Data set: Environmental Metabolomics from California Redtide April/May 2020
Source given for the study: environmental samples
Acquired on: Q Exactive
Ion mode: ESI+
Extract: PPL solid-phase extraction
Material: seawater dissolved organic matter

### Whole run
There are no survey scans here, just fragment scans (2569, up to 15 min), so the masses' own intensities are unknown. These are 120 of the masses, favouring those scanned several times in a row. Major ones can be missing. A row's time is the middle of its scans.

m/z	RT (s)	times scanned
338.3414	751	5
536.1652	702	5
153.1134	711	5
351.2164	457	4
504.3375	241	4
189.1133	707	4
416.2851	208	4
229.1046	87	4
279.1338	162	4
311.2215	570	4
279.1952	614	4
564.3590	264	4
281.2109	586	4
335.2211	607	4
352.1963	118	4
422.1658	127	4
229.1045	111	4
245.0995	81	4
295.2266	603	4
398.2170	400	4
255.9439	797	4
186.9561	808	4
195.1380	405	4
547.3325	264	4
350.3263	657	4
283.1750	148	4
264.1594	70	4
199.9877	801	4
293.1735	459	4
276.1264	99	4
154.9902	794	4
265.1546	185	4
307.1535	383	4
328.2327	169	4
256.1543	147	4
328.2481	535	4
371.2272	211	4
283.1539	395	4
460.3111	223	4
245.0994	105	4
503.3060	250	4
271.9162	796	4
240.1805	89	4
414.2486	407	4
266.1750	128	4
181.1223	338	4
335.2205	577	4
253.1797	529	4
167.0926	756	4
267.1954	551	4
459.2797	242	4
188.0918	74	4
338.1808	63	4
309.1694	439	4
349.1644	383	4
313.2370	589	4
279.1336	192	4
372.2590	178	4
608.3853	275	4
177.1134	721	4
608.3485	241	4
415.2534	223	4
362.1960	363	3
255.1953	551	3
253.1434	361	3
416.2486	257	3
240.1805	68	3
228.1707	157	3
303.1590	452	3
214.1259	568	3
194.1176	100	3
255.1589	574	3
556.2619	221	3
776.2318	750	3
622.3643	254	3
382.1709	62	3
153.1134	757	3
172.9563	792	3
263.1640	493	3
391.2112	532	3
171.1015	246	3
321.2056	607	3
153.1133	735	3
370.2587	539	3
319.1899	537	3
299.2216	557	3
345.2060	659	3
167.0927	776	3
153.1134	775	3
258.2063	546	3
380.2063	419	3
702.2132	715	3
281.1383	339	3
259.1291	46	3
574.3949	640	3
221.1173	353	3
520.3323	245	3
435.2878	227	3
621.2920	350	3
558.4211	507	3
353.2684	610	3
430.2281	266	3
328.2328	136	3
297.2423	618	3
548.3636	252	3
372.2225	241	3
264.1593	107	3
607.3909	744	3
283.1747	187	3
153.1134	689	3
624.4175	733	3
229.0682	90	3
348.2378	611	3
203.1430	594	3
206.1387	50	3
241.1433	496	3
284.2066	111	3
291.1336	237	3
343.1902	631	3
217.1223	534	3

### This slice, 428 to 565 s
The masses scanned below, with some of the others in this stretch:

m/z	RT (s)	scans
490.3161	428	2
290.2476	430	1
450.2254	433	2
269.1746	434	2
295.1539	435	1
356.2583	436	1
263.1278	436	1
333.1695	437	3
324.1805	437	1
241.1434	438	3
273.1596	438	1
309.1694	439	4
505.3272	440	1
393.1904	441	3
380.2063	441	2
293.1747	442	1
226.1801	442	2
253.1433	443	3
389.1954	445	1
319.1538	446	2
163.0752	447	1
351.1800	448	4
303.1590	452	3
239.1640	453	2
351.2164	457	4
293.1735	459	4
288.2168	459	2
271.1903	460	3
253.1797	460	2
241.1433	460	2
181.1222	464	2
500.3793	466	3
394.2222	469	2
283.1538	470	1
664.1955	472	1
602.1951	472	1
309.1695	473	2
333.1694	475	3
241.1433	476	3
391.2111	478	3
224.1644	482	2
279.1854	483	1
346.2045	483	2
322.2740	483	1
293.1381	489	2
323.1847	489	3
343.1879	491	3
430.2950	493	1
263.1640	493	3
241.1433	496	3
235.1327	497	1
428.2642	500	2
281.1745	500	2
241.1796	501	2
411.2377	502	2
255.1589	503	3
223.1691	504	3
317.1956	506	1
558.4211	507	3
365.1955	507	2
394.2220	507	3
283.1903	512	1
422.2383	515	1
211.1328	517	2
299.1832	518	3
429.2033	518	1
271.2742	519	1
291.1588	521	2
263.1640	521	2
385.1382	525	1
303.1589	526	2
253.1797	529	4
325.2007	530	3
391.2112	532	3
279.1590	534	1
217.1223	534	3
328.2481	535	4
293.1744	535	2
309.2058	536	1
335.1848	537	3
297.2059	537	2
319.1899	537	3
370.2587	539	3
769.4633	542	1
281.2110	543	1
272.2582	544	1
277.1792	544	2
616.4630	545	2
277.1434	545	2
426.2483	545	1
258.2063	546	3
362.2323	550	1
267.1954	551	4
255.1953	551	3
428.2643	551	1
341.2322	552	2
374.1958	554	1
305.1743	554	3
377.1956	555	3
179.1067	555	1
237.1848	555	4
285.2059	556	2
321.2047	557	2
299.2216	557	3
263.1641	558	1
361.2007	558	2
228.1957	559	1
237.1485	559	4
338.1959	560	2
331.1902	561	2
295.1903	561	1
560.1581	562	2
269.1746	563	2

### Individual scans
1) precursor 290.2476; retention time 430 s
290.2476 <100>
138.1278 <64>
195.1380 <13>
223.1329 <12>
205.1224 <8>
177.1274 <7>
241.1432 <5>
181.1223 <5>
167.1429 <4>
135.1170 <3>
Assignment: Ion formula C19H32NO+; adduct and structure open.
Peak formulas, by exact mass: m/z 290.2476 precursor; m/z 177.1274 C12H17O+; m/z 167.1429 C11H19O+; m/z 138.1278 C9H16N+; m/z 135.1170 C10H15+

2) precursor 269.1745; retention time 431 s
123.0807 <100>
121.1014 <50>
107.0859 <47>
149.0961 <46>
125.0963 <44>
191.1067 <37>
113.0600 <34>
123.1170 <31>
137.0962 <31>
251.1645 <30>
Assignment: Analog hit: artemisinin | CC1CCC2C(C)C(=O)OC3OC4(C)CCC1C32OO4 | [M+H-H2O]+ | delta +4.0313 | +H4. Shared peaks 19, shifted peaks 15. Ion formula C15H25O4+. The link is tentative.
Peak formulas, by exact mass: m/z 251.1645 C15H23O3+ (H2O lost); m/z 191.1067 C12H15O2+; m/z 149.0961 C10H13O+; m/z 137.0962 C9H13O+; m/z 125.0963 C8H13O+; m/z 123.1170 C9H15+; m/z 107.0859 C8H11+

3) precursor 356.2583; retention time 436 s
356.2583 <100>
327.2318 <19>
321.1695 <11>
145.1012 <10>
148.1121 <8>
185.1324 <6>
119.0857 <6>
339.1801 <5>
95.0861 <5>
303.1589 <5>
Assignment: Fragments with one fitting formula: 148.1121 C10H14N+, 119.0857 C9H11+, 95.0861 C7H11+.

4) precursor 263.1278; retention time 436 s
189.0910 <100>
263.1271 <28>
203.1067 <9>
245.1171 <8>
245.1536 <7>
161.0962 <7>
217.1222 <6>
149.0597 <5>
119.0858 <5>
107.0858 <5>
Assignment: Ion formula C15H19O4+; adduct and structure open.
Peak formulas, by exact mass: m/z 263.1271 precursor; m/z 245.1171 C15H17O3+ (H2O lost); m/z 217.1222 C14H17O2+ (CH2O2 lost); m/z 203.1067 C13H15O2+ (C2H4O2 lost); m/z 189.0910 C12H13O2+ (C3H6O2 lost); m/z 161.0962 C11H13O+; m/z 149.0597 C9H9O2+; m/z 119.0858 C9H11+; m/z 107.0858 C8H11+

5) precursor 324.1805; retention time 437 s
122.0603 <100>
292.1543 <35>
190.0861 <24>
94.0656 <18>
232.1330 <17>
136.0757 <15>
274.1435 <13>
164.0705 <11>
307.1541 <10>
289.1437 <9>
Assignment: Ion formula C17H26NO5+; adduct and structure open.
Peak formulas, by exact mass: m/z 307.1541 C17H23O5+ (NH3 lost); m/z 289.1437 C17H21O4+ (H2O + NH3 lost); m/z 232.1330 C14H18NO2+ (C3H8O3 lost); m/z 190.0861 C11H12NO2+; m/z 164.0705 C9H10NO2+; m/z 136.0757 C8H10NO+; m/z 122.0603 C7H8NO+; m/z 94.0656 C6H8N+

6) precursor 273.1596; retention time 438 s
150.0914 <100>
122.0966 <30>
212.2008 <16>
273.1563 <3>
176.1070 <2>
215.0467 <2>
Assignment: Ion C16H21N2O2+, likely [M+H]+ of C16H20N2O2; structure open.
Peak formulas, by exact mass: m/z 150.0914 C9H12NO+; m/z 122.0966 C8H12N+

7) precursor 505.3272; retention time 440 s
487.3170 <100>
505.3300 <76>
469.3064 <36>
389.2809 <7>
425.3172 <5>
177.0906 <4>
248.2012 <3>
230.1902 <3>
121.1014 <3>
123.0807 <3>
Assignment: Ion formula C28H45N2O6+; adduct and structure open.
Peak formulas, by exact mass: m/z 505.3300 precursor; m/z 487.3170 C28H43N2O5+ (H2O lost); m/z 469.3064 C28H41N2O4+ (2 H2O lost); m/z 425.3172 C27H41N2O2+ (CH4O4 lost); m/z 389.2809 C23H37N2O3+

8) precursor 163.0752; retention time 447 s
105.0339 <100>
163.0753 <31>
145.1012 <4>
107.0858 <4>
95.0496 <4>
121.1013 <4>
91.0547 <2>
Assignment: Ion formula C10H11O2+; adduct and structure open.
Peak formulas, by exact mass: m/z 163.0753 precursor; m/z 105.0339 C7H5O+ (C3H6O lost)

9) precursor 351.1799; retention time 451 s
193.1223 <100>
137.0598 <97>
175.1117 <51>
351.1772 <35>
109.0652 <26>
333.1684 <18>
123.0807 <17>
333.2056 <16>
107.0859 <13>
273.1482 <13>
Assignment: Ion formula C19H27O6+; adduct and structure open.
Peak formulas, by exact mass: m/z 351.1772 precursor; m/z 193.1223 C12H17O2+; m/z 175.1117 C12H15O+; m/z 137.0598 C8H9O2+; m/z 109.0652 C7H9O+; m/z 107.0859 C8H11+

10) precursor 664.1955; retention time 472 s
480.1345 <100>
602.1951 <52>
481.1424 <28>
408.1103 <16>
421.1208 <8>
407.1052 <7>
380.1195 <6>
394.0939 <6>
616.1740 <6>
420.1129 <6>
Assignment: Tentative formulas, best first: C33H34N3O10S+ 0.11.

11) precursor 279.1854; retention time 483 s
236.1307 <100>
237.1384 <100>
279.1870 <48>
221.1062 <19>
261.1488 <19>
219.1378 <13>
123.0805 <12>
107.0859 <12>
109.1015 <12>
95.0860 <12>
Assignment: Precursor loses C3H6 to 237.1384. Fragments with one fitting formula: 109.1015 C8H13+, 107.0859 C8H11+, 95.0860 C7H11+.

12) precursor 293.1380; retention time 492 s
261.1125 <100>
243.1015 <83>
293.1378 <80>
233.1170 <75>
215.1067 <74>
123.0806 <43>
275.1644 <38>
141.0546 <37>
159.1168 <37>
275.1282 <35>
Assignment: Ion formula C16H21O5+; adduct and structure open.
Peak formulas, by exact mass: m/z 293.1378 precursor; m/z 275.1282 C16H19O4+ (H2O lost); m/z 261.1125 C15H17O4+ (CH4O lost); m/z 243.1015 C15H15O3+; m/z 215.1067 C14H15O2+ (C2H6O3 lost); m/z 159.1168 C12H15+; m/z 141.0546 C7H9O3+

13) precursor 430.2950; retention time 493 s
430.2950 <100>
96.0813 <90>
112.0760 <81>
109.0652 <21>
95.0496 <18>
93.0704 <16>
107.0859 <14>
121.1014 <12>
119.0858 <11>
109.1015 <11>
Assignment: Ion formula C26H40NO4+; adduct and structure open.
Peak formulas, by exact mass: m/z 430.2950 precursor; m/z 119.0858 C9H11+; m/z 112.0760 C6H10NO+; m/z 109.1015 C8H13+; m/z 109.0652 C7H9O+; m/z 107.0859 C8H11+; m/z 96.0813 C6H10N+; m/z 95.0496 C6H7O+; m/z 93.0704 C7H9+

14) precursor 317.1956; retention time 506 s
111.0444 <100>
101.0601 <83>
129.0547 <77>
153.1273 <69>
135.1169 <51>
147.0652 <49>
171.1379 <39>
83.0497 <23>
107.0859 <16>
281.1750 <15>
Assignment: Ion C16H29O6+, likely [M+H]+ of C16H28O6; structure open.
Peak formulas, by exact mass: m/z 281.1750 C16H25O4+ (2 H2O lost); m/z 171.1379 C10H19O2+; m/z 153.1273 C10H17O+; m/z 147.0652 C6H11O4+; m/z 135.1169 C10H15+; m/z 129.0547 C6H9O3+; m/z 111.0444 C6H7O2+; m/z 107.0859 C8H11+; m/z 101.0601 C5H9O2+; m/z 83.0497 C5H7O+

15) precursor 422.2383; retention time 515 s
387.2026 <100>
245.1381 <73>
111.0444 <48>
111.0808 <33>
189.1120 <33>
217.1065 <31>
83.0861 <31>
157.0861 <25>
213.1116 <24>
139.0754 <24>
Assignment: Ion C19H36NO9+, likely [M+NH4]+ of C19H32O9; structure open.
Peak formulas, by exact mass: m/z 387.2026 C19H31O8+ (H2O + NH3 lost); m/z 189.1120 C9H17O4+; m/z 157.0861 C8H13O3+; m/z 139.0754 C8H11O2+; m/z 111.0808 C7H11O+; m/z 111.0444 C6H7O2+; m/z 83.0861 C6H11+

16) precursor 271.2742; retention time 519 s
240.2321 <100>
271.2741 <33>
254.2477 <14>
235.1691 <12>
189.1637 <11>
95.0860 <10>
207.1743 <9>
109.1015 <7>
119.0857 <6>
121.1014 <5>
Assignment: Ion C16H35N2O+, likely [M+H]+ of C16H34N2O; structure open.
Peak formulas, by exact mass: m/z 271.2741 precursor; m/z 240.2321 C15H30NO+ (CH5N lost); m/z 119.0857 C9H11+; m/z 109.1015 C8H13+; m/z 95.0860 C7H11+

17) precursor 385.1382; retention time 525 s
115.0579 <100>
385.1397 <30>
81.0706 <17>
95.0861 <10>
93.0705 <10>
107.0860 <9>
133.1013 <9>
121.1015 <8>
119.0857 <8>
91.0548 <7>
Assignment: Tentative formulas, best first: C23H26ClOS+ 0.12. Fragments with one fitting formula: 119.0857 C9H11+, 107.0860 C8H11+, 95.0861 C7H11+, 93.0705 C7H9+, 91.0548 C7H7+, 81.0706 C6H9+.

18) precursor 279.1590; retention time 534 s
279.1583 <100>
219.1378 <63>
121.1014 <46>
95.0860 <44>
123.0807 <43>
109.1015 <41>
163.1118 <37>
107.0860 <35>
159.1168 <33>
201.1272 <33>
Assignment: Precursor loses C2H4O2 to 219.1378. Fragments with one fitting formula: 163.1118 C11H15O+, 109.1015 C8H13+, 107.0860 C8H11+, 95.0860 C7H11+.

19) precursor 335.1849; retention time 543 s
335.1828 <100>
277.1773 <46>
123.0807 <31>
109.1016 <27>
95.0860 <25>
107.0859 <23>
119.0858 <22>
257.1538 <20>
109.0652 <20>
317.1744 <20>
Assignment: Precursor loses H2O to 317.1744. Fragments with one fitting formula: 119.0858 C9H11+, 109.1016 C8H13+, 109.0652 C7H9O+, 107.0859 C8H11+, 95.0860 C7H11+.

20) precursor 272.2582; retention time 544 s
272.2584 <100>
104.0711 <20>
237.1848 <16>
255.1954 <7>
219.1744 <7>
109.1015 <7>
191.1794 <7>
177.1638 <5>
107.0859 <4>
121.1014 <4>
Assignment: Ion formula C16H34NO2+; adduct and structure open.
Peak formulas, by exact mass: m/z 272.2584 precursor; m/z 191.1794 C14H23+; m/z 177.1638 C13H21+; m/z 109.1015 C8H13+; m/z 107.0859 C8H11+; m/z 104.0711 C4H10NO2+

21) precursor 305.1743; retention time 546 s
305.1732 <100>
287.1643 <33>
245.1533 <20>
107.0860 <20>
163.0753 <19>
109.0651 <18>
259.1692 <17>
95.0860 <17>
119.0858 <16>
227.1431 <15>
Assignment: Precursor loses H2O to 287.1643, CH2O2 to 259.1692, C2H4O2 to 245.1533. Fragments with one fitting formula: 119.0858 C9H11+, 109.0651 C7H9O+, 107.0860 C8H11+, 95.0860 C7H11+.

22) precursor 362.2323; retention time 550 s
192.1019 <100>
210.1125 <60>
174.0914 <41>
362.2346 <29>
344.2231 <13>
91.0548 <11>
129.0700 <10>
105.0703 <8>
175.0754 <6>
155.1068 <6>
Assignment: Ion C21H32NO4+, likely [M+H]+ of C21H31NO4; structure open.
Peak formulas, by exact mass: m/z 362.2346 precursor; m/z 344.2231 C21H30NO3+ (H2O lost); m/z 210.1125 C11H16NO3+; m/z 192.1019 C11H14NO2+; m/z 175.0754 C11H11O2+; m/z 174.0914 C11H12NO+; m/z 155.1068 C9H15O2+; m/z 129.0700 C10H9+; m/z 105.0703 C8H9+; m/z 91.0548 C7H7+

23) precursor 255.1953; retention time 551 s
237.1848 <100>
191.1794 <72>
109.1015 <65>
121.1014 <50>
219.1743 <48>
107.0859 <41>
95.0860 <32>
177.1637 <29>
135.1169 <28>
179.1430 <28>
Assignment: Ion C15H27O3+, likely [M+H]+ of C15H26O3; structure open.
Peak formulas, by exact mass: m/z 237.1848 C15H25O2+ (H2O lost); m/z 219.1743 C15H23O+ (2 H2O lost); m/z 191.1794 C14H23+ (CH2O2 + H2O lost); m/z 179.1430 C12H19O+ (C3H8O2 lost); m/z 177.1637 C13H21+ (C2H6O3 lost); m/z 135.1169 C10H15+; m/z 109.1015 C8H13+; m/z 107.0859 C8H11+; m/z 95.0860 C7H11+

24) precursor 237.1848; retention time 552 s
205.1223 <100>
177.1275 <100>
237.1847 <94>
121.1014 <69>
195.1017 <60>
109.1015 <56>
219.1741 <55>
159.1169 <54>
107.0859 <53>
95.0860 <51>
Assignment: Comes out with scan 23, and the two masses fit one molecule, C15H26O3, as [M+H]+ there and [M+H-H2O]+ here. So this ion is probably C15H25O2+.
Peak formulas, by exact mass: m/z 237.1847 precursor; m/z 219.1741 C15H23O+ (H2O lost); m/z 177.1275 C12H17O+ (C3H8O lost); m/z 159.1169 C12H15+; m/z 109.1015 C8H13+; m/z 107.0859 C8H11+; m/z 95.0860 C7H11+

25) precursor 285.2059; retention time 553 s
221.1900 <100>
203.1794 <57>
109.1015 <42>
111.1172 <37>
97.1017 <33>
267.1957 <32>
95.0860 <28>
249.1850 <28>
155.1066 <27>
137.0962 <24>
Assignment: Ion formula C16H29O4+; adduct and structure open.
Peak formulas, by exact mass: m/z 267.1957 C16H27O3+ (H2O lost); m/z 249.1850 C16H25O2+ (2 H2O lost); m/z 221.1900 C15H25O+ (CH2O2 + H2O lost); m/z 203.1794 C15H23+; m/z 155.1066 C9H15O2+; m/z 137.0962 C9H13O+; m/z 111.1172 C8H15+; m/z 109.1015 C8H13+; m/z 97.1017 C7H13+; m/z 95.0860 C7H11+

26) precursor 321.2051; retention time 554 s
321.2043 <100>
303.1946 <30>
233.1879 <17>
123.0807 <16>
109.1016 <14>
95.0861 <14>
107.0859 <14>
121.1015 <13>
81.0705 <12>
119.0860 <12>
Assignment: Precursor loses H2O to 303.1946. Fragments with one fitting formula: 119.0860 C9H11+, 109.1016 C8H13+, 107.0859 C8H11+, 95.0861 C7H11+, 81.0705 C6H9+.

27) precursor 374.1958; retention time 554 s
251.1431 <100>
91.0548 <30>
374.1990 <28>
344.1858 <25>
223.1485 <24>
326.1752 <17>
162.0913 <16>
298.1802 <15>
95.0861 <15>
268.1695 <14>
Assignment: Ion formula C21H28NO5+; adduct and structure open.
Peak formulas, by exact mass: m/z 374.1990 precursor; m/z 344.1858 C20H26NO4+ (CH2O lost); m/z 326.1752 C20H24NO3+ (CH4O2 lost); m/z 298.1802 C19H24NO2+ (C2H4O3 lost); m/z 268.1695 C18H22NO+; m/z 251.1431 C18H19O+; m/z 223.1485 C17H19+; m/z 162.0913 C10H12NO+; m/z 95.0861 C7H11+; m/z 91.0548 C7H7+

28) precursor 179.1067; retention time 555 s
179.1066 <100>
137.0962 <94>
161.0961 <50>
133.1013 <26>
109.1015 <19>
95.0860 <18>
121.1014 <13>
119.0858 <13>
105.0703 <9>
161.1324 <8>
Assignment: Ion formula C11H15O2+; adduct and structure open. Class: Organooxygen compounds.
Peak formulas, by exact mass: m/z 179.1066 precursor; m/z 161.0961 C11H13O+ (H2O lost); m/z 137.0962 C9H13O+ (C2H2O lost); m/z 119.0858 C9H11+ (C2H4O2 lost); m/z 109.1015 C8H13+ (C3H2O2 lost); m/z 105.0703 C8H9+ (C3H6O2 lost); m/z 95.0860 C7H11+ (C4H4O2 lost)

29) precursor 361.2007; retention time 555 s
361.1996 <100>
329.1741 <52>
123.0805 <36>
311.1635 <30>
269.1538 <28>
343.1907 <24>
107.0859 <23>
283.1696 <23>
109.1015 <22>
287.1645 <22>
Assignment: Precursor loses H2O to 343.1907. Fragments with one fitting formula: 109.1015 C8H13+, 107.0859 C8H11+.

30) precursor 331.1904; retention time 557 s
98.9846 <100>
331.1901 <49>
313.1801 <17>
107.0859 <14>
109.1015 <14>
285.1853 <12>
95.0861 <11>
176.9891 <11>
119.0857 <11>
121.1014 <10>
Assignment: Ion formula C20H27O4+; adduct and structure open.

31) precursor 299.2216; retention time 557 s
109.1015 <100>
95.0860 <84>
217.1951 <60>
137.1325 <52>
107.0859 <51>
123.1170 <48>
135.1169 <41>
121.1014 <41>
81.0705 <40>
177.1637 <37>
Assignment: Ion C17H31O4+, likely [M+H]+ of C17H30O4; structure open.
Peak formulas, by exact mass: m/z 217.1951 C16H25+; m/z 177.1637 C13H21+; m/z 137.1325 C10H17+; m/z 135.1169 C10H15+; m/z 123.1170 C9H15+; m/z 109.1015 C8H13+; m/z 107.0859 C8H11+; m/z 95.0860 C7H11+; m/z 81.0705 C6H9+

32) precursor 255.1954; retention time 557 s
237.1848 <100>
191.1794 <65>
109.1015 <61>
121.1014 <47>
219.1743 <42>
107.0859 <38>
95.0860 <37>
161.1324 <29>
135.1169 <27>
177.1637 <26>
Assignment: Ion C15H27O3+, likely [M+H]+ of C15H26O3; structure open.
Peak formulas, by exact mass: m/z 237.1848 C15H25O2+ (H2O lost); m/z 219.1743 C15H23O+ (2 H2O lost); m/z 191.1794 C14H23+ (CH2O2 + H2O lost); m/z 177.1637 C13H21+ (C2H6O3 lost); m/z 161.1324 C12H17+; m/z 135.1169 C10H15+; m/z 109.1015 C8H13+; m/z 107.0859 C8H11+; m/z 95.0860 C7H11+

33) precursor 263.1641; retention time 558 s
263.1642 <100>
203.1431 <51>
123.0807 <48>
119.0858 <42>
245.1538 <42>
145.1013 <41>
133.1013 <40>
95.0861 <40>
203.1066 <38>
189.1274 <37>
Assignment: Ion formula C16H23O3+; adduct and structure open.
Peak formulas, by exact mass: m/z 263.1642 precursor; m/z 245.1538 C16H21O2+ (H2O lost); m/z 203.1431 C14H19O+ (C2H4O2 lost); m/z 203.1066 C13H15O2+ (C3H8O lost); m/z 189.1274 C13H17O+ (C3H6O2 lost); m/z 119.0858 C9H11+; m/z 95.0861 C7H11+

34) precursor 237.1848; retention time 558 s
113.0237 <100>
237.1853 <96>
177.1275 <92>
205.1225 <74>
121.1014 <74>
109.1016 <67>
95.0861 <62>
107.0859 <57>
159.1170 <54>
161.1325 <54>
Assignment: Elutes with scan 23, and together they fit one molecule, C15H26O3, as [M+H]+ there and [M+H-H2O]+ here. That would make the ion C15H25O2+.
Peak formulas, by exact mass: m/z 237.1853 precursor; m/z 177.1275 C12H17O+ (C3H8O lost); m/z 161.1325 C12H17+ (C3H8O2 lost); m/z 159.1170 C12H15+; m/z 109.1016 C8H13+; m/z 107.0859 C8H11+; m/z 95.0861 C7H11+

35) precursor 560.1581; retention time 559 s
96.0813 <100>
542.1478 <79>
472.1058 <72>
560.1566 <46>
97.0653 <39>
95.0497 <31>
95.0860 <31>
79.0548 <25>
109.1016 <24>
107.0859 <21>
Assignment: Tentative formulas, best first: C18H30N3O17+ 0.12. Fragments with one fitting formula: 109.1016 C8H13+, 107.0859 C8H11+, 97.0653 C6H9O+, 96.0813 C6H10N+, 95.0860 C7H11+, 95.0497 C6H7O+, 79.0548 C6H7+.

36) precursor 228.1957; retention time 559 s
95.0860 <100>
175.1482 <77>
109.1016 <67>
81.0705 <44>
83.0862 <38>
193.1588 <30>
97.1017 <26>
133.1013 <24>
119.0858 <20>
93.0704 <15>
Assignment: Ion formula C13H26NO2+; adduct and structure open. Class: Fatty Acyls.
Peak formulas, by exact mass: m/z 193.1588 C13H21O+ (H2O + NH3 lost); m/z 175.1482 C13H19+ (2 H2O + NH3 lost); m/z 119.0858 C9H11+; m/z 109.1016 C8H13+; m/z 97.1017 C7H13+; m/z 95.0860 C7H11+; m/z 93.0704 C7H9+; m/z 83.0862 C6H11+; m/z 81.0705 C6H9+

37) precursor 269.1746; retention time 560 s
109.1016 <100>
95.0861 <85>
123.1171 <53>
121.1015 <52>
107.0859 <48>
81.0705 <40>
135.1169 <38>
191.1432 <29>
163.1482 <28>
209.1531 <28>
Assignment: Ion formula C15H25O4+; adduct and structure open.
Peak formulas, by exact mass: m/z 191.1432 C13H19O+ (C2H6O3 lost); m/z 163.1482 C12H19+; m/z 135.1169 C10H15+; m/z 123.1171 C9H15+; m/z 109.1016 C8H13+; m/z 107.0859 C8H11+; m/z 95.0861 C7H11+; m/z 81.0705 C6H9+

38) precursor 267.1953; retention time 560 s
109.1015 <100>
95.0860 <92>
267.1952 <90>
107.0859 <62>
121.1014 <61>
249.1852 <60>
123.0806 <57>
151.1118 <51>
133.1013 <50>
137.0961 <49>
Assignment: Ion formula C16H27O3+; adduct and structure open.
Peak formulas, by exact mass: m/z 267.1952 precursor; m/z 249.1852 C16H25O2+ (H2O lost); m/z 151.1118 C10H15O+; m/z 137.0961 C9H13O+; m/z 109.1015 C8H13+; m/z 107.0859 C8H11+; m/z 95.0860 C7H11+

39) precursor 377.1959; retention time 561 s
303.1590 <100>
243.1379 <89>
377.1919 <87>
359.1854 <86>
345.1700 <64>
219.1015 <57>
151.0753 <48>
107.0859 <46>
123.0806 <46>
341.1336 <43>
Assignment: Ion C21H29O6+, likely [M+H]+ of C21H28O6; structure open.
Peak formulas, by exact mass: m/z 345.1700 C20H25O5+ (CH4O lost); m/z 243.1379 C16H19O2+; m/z 219.1015 C13H15O3+; m/z 151.0753 C9H11O2+; m/z 107.0859 C8H11+

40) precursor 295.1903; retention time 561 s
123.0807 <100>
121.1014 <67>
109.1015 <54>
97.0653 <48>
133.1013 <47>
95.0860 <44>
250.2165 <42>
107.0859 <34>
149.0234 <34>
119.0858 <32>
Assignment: Ion formula C17H27O4+; adduct and structure open.
Peak formulas, by exact mass: m/z 149.0234 C8H5O3+; m/z 119.0858 C9H11+; m/z 109.1015 C8H13+; m/z 107.0859 C8H11+; m/z 97.0653 C6H9O+; m/z 95.0860 C7H11+

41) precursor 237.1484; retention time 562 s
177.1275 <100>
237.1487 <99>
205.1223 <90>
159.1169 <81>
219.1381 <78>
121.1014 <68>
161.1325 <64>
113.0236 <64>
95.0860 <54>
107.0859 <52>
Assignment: Ion C14H21O3+, likely [M+H]+ of C14H20O3; structure open.
Peak formulas, by exact mass: m/z 237.1487 precursor; m/z 219.1381 C14H19O2+ (H2O lost); m/z 205.1223 C13H17O2+ (CH4O lost); m/z 177.1275 C12H17O+ (C2H4O2 lost); m/z 161.1325 C12H17+ (C2H4O3 lost); m/z 159.1169 C12H15+ (C2H6O3 lost); m/z 113.0236 C5H5O3+; m/z 107.0859 C8H11+; m/z 95.0860 C7H11+

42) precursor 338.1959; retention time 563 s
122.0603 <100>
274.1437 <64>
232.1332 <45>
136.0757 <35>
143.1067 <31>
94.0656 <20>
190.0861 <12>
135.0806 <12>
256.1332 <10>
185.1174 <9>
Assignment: Ion C18H28NO5+, likely [M+H]+ of C18H27NO5; structure open.
Peak formulas, by exact mass: m/z 274.1437 C16H20NO3+; m/z 256.1332 C16H18NO2+; m/z 232.1332 C14H18NO2+; m/z 190.0861 C11H12NO2+; m/z 185.1174 C10H17O3+; m/z 143.1067 C8H15O2+; m/z 136.0757 C8H10NO+; m/z 122.0603 C7H8NO+; m/z 94.0656 C6H8N+

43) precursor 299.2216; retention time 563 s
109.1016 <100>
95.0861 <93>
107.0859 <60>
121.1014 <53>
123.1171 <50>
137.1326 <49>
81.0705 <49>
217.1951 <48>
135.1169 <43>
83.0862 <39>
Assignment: Ion C17H31O4+, likely [M+H]+ of C17H30O4; structure open.
Peak formulas, by exact mass: m/z 217.1951 C16H25+; m/z 137.1326 C10H17+; m/z 135.1169 C10H15+; m/z 123.1171 C9H15+; m/z 109.1016 C8H13+; m/z 107.0859 C8H11+; m/z 95.0861 C7H11+; m/z 83.0862 C6H11+; m/z 81.0705 C6H9+

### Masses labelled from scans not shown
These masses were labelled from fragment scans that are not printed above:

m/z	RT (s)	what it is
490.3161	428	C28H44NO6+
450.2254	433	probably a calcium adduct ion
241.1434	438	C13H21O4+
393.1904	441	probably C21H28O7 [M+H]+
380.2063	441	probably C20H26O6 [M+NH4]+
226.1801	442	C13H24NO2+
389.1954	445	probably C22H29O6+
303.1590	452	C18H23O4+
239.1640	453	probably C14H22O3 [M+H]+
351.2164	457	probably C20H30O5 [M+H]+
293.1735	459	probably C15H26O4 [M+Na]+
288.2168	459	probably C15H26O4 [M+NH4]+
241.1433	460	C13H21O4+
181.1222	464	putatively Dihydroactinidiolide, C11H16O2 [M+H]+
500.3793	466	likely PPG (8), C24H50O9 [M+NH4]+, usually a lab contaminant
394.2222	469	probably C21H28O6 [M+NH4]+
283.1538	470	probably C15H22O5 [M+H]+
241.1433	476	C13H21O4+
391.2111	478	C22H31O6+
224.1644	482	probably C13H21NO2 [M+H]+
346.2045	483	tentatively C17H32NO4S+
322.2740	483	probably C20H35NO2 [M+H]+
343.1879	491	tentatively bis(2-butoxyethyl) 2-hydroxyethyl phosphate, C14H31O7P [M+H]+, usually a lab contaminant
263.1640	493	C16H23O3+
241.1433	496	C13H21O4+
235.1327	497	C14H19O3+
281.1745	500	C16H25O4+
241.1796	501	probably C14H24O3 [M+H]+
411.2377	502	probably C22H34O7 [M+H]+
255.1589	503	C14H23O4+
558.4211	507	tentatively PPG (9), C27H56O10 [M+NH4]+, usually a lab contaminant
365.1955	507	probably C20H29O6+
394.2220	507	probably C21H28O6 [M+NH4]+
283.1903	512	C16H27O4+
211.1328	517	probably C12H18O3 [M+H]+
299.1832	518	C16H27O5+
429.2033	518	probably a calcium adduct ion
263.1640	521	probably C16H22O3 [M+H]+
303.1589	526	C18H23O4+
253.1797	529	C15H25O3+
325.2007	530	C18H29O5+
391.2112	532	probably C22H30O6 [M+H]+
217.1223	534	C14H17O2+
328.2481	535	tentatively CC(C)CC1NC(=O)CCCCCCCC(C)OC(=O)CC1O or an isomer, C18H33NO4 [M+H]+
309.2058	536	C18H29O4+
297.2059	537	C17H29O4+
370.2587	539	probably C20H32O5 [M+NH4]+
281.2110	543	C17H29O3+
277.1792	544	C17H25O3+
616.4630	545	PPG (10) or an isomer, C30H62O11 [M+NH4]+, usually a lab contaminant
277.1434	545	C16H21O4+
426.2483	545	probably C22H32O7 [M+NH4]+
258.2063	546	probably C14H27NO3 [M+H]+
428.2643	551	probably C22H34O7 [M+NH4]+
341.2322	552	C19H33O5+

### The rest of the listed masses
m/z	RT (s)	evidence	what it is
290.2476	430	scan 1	C19H32NO+
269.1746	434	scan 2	C15H25O4+
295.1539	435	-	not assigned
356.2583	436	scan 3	not assigned
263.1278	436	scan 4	C15H19O4+
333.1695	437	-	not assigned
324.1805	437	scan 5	C17H26NO5+
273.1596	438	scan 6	probably C16H20N2O2 [M+H]+
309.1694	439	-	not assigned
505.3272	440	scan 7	C28H45N2O6+
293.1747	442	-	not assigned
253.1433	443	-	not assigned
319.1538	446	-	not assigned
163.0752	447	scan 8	C10H11O2+
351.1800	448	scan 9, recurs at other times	C19H27O6+ (perhaps background, or a peak's tail)
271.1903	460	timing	probably [M+H]+ of the molecule that gives 288.2168 (C15H26O4)
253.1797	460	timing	probably [M+H-H2O]+ of the molecule that gives 288.2168 (C15H26O4)
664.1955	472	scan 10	not assigned
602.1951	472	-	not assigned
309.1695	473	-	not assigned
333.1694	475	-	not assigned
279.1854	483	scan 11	not assigned
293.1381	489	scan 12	C16H21O5+
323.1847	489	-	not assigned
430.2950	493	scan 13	C26H40NO4+
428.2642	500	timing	probably [M+NH4]+ of the molecule that gives 411.2377 (C22H34O7)
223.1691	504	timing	probably [M+H-H2O]+ of the molecule that gives 241.1796 (C14H24O3)
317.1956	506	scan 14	probably C16H28O6 [M+H]+
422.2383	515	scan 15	probably C19H32O9 [M+NH4]+
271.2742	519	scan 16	probably C16H34N2O [M+H]+
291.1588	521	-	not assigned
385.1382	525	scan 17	not assigned
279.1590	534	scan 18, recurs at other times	not assigned (perhaps background, or a peak's tail)
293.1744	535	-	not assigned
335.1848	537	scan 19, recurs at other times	not assigned (perhaps background, or a peak's tail)
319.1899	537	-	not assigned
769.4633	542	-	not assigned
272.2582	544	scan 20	C16H34NO2+
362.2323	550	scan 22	probably C21H31NO4 [M+H]+
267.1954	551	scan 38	C16H27O3+
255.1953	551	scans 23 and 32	probably C15H26O3 [M+H]+
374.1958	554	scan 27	C21H28NO5+
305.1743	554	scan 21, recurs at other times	not assigned (perhaps background, or a peak's tail)
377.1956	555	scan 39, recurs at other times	probably C21H28O6 [M+H]+ (perhaps background, or a peak's tail)
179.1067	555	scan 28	C11H15O2+
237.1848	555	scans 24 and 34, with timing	probably [M+H-H2O]+ of the molecule that gives 255.1953 (C15H26O3)
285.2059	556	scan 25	C16H29O4+
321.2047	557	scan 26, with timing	probably [M+Na]+ of the molecule that gives 299.2216 (C17H30O4)
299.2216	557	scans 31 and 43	probably C17H30O4 [M+H]+
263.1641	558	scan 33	C16H23O3+
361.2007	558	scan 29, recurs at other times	not assigned (perhaps background, or a peak's tail)
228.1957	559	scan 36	C13H26NO2+
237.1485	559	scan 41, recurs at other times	probably C14H20O3 [M+H]+ (perhaps background, or a peak's tail)
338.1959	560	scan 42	probably C18H27NO5 [M+H]+
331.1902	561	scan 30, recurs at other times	probably C20H27O4+ (perhaps background, or a peak's tail)
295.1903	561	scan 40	C17H27O4+
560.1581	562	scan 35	not assigned
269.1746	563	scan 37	C15H25O4+

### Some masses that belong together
- At 459 s, 3 masses probably come from one molecule, C15H26O4: 288.2168 [M+NH4]+, 271.1903 [M+H]+ and 253.1797 [M+H-H2O]+.
- At 501 s, 2 masses probably come from one molecule, C14H24O3: 241.1796 [M+H]+ and 223.1691 [M+H-H2O]+.
- At 502 s, 2 masses probably come from one molecule, C22H34O7: 411.2377 [M+H]+ and 428.2642 [M+NH4]+.
- At 551 s, 2 masses probably come from one molecule, C15H26O3: 255.1953 [M+H]+ and 237.1848 [M+H-H2O]+.
- At 557 s, 2 masses probably come from one molecule, C17H30O4: 299.2216 [M+H]+ and 321.2047 [M+Na]+.